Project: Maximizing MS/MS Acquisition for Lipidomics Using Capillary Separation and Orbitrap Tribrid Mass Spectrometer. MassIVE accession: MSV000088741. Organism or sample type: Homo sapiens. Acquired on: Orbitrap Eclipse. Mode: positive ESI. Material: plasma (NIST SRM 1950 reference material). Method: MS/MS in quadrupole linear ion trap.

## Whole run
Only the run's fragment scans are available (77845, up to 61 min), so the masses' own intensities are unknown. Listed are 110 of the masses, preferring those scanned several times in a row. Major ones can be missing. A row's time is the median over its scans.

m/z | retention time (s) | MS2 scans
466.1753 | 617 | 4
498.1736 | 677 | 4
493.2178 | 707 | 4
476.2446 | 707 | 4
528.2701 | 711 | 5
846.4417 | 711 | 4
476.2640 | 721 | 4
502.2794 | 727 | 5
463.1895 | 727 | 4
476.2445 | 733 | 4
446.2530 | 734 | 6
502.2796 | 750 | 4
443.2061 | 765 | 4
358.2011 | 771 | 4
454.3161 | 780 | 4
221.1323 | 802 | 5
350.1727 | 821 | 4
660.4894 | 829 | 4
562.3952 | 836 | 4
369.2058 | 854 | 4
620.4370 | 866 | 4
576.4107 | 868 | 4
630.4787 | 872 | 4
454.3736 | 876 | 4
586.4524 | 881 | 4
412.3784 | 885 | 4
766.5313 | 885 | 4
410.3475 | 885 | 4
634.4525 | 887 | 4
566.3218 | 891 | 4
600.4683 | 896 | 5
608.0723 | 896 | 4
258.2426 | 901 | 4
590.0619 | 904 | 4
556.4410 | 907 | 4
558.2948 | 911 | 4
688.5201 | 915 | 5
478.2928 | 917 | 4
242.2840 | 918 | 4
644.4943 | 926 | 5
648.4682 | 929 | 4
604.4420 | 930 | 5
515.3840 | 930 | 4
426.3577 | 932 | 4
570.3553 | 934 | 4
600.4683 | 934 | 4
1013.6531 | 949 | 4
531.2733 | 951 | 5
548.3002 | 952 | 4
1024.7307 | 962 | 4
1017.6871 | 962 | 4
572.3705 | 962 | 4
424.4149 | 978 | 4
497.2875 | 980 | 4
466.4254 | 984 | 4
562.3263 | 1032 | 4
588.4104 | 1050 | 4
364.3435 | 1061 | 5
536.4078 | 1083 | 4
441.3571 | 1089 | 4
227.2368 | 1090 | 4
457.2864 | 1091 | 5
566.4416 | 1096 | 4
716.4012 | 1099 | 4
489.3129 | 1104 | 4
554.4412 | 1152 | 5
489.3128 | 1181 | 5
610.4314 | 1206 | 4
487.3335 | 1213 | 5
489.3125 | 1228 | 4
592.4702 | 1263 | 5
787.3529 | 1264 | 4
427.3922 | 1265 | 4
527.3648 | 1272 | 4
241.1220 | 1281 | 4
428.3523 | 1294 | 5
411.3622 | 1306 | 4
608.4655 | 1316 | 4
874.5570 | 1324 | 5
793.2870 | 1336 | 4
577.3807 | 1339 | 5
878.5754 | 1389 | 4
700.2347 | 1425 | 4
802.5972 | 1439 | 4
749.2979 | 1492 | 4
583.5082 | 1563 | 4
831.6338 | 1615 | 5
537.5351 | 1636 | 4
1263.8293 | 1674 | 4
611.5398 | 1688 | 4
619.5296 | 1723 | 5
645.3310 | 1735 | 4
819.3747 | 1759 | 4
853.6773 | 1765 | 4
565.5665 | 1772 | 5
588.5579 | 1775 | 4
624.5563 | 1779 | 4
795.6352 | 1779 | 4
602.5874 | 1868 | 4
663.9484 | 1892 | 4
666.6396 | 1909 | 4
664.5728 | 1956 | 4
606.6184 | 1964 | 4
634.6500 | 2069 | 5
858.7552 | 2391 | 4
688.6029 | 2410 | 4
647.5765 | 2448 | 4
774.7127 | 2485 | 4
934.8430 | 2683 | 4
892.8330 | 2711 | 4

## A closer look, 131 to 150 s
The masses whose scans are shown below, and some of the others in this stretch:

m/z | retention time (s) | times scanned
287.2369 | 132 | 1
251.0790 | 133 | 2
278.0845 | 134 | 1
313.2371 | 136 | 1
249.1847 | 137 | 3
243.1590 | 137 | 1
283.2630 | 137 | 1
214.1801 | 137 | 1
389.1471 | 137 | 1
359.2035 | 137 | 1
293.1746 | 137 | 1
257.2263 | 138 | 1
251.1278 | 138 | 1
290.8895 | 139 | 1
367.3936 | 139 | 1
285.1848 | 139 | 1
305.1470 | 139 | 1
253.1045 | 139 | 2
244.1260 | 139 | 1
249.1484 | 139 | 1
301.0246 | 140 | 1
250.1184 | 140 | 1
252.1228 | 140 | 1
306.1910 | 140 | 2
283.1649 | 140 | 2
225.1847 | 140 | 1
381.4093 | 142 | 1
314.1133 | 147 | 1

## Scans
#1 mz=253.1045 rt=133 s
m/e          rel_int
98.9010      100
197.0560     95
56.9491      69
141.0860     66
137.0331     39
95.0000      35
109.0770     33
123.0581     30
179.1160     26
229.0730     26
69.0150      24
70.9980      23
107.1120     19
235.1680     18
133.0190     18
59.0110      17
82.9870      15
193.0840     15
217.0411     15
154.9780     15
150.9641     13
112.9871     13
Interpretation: Mass differences fit C2H4O2 to 193.0840. Formula: undetermined. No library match.

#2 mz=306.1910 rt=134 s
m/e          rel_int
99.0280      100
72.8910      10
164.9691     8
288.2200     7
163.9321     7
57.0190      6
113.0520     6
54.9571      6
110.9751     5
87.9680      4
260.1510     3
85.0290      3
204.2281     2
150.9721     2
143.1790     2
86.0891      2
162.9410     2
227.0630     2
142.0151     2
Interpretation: Best ion formula, uncertain: C14H28NO6+. A better scan would help confirm this.

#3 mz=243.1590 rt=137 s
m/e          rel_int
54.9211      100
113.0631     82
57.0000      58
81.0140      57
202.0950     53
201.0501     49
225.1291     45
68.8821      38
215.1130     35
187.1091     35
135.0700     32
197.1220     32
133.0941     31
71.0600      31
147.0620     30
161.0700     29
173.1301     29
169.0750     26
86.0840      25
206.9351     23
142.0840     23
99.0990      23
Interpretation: Formula: undetermined. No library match.

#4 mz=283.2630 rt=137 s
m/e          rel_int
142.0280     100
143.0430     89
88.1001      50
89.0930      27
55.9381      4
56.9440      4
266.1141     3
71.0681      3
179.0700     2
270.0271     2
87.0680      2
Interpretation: Best ion formula, uncertain: C18H35O2+. Some main peaks are unassigned, so the spectrum may be mixed.

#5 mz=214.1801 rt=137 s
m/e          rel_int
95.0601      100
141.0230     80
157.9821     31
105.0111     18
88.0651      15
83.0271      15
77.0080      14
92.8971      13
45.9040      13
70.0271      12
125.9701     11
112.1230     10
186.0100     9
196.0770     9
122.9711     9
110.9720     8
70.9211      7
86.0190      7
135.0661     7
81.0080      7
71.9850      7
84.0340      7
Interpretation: Best ion formula, uncertain: C12H24NO2+. Some main peaks are unassigned, so the spectrum may be mixed.

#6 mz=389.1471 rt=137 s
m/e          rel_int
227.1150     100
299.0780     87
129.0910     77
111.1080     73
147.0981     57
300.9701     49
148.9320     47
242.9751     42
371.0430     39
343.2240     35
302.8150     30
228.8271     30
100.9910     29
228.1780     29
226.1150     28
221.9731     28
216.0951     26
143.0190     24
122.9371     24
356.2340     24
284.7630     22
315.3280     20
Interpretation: Assigned ions: 299.0780 C17H12N2NaO2+, 227.1150 C12H16N2NaO+, 129.0910 C7H13O2+. Best ion formula, uncertain: C21H22N2NaO4+. Some main peaks are unassigned, so the spectrum may be mixed.

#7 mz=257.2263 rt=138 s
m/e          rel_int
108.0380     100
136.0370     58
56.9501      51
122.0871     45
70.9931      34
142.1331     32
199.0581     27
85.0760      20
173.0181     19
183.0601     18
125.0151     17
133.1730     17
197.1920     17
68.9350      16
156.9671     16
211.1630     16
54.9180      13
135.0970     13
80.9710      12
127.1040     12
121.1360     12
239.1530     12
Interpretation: Formula: undetermined. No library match.

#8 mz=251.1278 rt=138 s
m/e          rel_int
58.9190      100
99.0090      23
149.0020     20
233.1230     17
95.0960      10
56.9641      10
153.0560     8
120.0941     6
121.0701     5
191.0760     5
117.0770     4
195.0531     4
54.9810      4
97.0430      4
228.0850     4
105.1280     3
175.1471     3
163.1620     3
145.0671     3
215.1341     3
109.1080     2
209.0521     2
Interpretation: Composition C14H19O4+; not identified further. A better scan would help confirm this. Some main peaks are unassigned, so the spectrum may be mixed.

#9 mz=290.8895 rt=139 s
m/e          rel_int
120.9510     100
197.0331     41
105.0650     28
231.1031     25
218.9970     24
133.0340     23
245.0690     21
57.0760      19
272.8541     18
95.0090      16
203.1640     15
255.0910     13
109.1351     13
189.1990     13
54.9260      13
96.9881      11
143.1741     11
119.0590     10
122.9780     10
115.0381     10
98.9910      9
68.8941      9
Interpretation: Formula: undetermined. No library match.

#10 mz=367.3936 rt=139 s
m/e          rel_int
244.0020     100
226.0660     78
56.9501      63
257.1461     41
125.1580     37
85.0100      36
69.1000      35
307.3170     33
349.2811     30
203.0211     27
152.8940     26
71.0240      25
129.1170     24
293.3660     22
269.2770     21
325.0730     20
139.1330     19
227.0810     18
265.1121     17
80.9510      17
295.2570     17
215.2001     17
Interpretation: Formula: undetermined. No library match.

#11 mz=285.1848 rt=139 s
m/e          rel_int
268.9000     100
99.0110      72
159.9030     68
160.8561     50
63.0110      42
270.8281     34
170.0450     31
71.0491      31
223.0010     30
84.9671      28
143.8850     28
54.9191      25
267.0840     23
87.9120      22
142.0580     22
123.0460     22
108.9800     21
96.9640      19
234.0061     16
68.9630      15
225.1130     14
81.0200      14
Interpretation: Formula: undetermined. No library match.

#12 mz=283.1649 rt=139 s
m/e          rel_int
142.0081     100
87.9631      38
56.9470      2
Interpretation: Best ion formula, uncertain: C14H23N2O4+. A better scan would help confirm this. Some main peaks are unassigned, so the spectrum may be mixed.

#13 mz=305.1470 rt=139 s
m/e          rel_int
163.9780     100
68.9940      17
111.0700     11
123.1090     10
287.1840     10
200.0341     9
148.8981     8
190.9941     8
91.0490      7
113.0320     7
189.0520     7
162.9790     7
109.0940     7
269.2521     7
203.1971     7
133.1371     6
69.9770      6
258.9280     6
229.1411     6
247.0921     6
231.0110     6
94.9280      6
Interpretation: Best ion formula, uncertain: C14H22N2NaO4+. This ion alone may not settle the call. Some main peaks are unassigned, so the spectrum may be mixed.

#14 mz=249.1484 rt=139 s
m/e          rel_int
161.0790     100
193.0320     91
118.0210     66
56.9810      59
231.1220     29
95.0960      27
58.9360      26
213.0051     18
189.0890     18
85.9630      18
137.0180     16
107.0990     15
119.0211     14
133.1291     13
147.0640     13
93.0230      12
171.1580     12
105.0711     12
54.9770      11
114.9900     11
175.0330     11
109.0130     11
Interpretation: Best ion formula, uncertain: C15H21O3+. Some main peaks are unassigned, so the spectrum may be mixed.

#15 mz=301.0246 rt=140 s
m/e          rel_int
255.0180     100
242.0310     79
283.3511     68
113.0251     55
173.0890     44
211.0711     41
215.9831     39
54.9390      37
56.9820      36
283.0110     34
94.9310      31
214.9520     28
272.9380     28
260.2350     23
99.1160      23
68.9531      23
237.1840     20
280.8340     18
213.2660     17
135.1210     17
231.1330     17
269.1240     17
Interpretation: Mass differences fit CH2O2 to 255.0180. Formula: undetermined. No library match.

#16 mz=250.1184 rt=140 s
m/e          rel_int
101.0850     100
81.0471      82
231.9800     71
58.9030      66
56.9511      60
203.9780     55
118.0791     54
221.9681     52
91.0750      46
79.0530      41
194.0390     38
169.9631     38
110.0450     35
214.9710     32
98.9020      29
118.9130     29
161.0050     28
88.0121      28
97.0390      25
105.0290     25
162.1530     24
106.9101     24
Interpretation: Formula: undetermined. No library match.

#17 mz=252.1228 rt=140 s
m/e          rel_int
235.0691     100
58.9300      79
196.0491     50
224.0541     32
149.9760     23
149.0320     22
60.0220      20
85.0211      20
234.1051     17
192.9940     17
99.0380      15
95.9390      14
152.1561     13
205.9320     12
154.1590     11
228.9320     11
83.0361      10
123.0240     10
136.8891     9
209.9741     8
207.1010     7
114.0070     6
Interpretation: Formula: undetermined. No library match.

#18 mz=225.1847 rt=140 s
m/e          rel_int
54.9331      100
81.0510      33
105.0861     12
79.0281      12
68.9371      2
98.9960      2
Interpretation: Composition C14H25O2+; not identified further. A better scan would help confirm this. Some main peaks are unassigned, so the spectrum may be mixed.

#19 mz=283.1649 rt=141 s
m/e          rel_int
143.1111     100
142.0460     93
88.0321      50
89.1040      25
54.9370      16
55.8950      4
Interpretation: Best ion formula, uncertain: C14H23N2O4+. A better scan would help confirm this. Some main peaks are unassigned, so the spectrum may be mixed.

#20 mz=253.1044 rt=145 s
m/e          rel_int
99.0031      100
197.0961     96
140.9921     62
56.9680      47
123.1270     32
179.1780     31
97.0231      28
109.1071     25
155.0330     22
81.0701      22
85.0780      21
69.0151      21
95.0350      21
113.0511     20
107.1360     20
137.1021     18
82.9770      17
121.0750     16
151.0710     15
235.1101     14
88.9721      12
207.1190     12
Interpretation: Formula: undetermined. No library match.

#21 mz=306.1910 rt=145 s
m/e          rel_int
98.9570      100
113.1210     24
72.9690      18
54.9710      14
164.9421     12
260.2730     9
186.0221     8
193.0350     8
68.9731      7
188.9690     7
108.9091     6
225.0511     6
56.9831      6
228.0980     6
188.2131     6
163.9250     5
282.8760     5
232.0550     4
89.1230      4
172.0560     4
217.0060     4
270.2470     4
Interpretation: Best ion formula, uncertain: C14H28NO6+. A better scan would help confirm this. Some main peaks are unassigned, so the spectrum may be mixed.

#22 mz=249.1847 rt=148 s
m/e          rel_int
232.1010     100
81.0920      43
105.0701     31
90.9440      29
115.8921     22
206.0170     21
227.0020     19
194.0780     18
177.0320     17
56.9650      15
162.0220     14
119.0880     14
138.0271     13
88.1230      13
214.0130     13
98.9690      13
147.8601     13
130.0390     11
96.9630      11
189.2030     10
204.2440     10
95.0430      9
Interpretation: Best ion formula, uncertain: C16H25O2+. Some main peaks are unassigned, so the spectrum may be mixed.

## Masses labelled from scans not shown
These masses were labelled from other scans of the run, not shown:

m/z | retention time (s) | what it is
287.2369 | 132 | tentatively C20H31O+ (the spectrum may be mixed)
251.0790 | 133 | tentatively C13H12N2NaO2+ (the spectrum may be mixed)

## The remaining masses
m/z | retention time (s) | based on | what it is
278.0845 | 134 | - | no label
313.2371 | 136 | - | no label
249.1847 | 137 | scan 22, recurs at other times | tentatively C16H25O2+ (the spectrum may be mixed) (perhaps background, or a peak's tail)
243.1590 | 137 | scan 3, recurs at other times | no label (perhaps background, or a peak's tail)
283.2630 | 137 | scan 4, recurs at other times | tentatively C18H35O2+ (the spectrum may be mixed) (perhaps background, or a peak's tail)
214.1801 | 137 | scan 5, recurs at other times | tentatively C12H24NO2+ (the spectrum may be mixed) (perhaps background, or a peak's tail)
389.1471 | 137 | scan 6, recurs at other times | tentatively C21H22N2NaO4+ (the spectrum may be mixed) (perhaps background, or a peak's tail)
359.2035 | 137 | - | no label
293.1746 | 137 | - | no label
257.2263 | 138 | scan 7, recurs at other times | no label (perhaps background, or a peak's tail)
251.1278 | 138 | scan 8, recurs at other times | probably C14H19O4+ (the spectrum may be mixed) (perhaps background, or a peak's tail)
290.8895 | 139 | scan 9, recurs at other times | no label (perhaps background, or a peak's tail)
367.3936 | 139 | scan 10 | no label
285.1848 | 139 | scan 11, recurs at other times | no label (perhaps background, or a peak's tail)
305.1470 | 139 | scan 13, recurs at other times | tentatively C14H22N2NaO4+ (the spectrum may be mixed) (perhaps background, or a peak's tail)
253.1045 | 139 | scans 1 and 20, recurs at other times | no label (perhaps background, or a peak's tail)
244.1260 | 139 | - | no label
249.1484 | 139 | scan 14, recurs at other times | tentatively C15H21O3+ (the spectrum may be mixed) (perhaps background, or a peak's tail)
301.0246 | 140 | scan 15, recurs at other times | no label (perhaps background, or a peak's tail)
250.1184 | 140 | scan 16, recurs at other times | no label (perhaps background, or a peak's tail)
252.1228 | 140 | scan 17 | no label
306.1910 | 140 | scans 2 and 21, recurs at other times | tentatively C14H28NO6+ (perhaps background, or a peak's tail)
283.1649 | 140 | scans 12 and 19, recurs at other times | tentatively C14H23N2O4+ (the spectrum may be mixed) (perhaps background, or a peak's tail)
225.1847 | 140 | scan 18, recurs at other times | probably C14H25O2+ (the spectrum may be mixed) (perhaps background, or a peak's tail)
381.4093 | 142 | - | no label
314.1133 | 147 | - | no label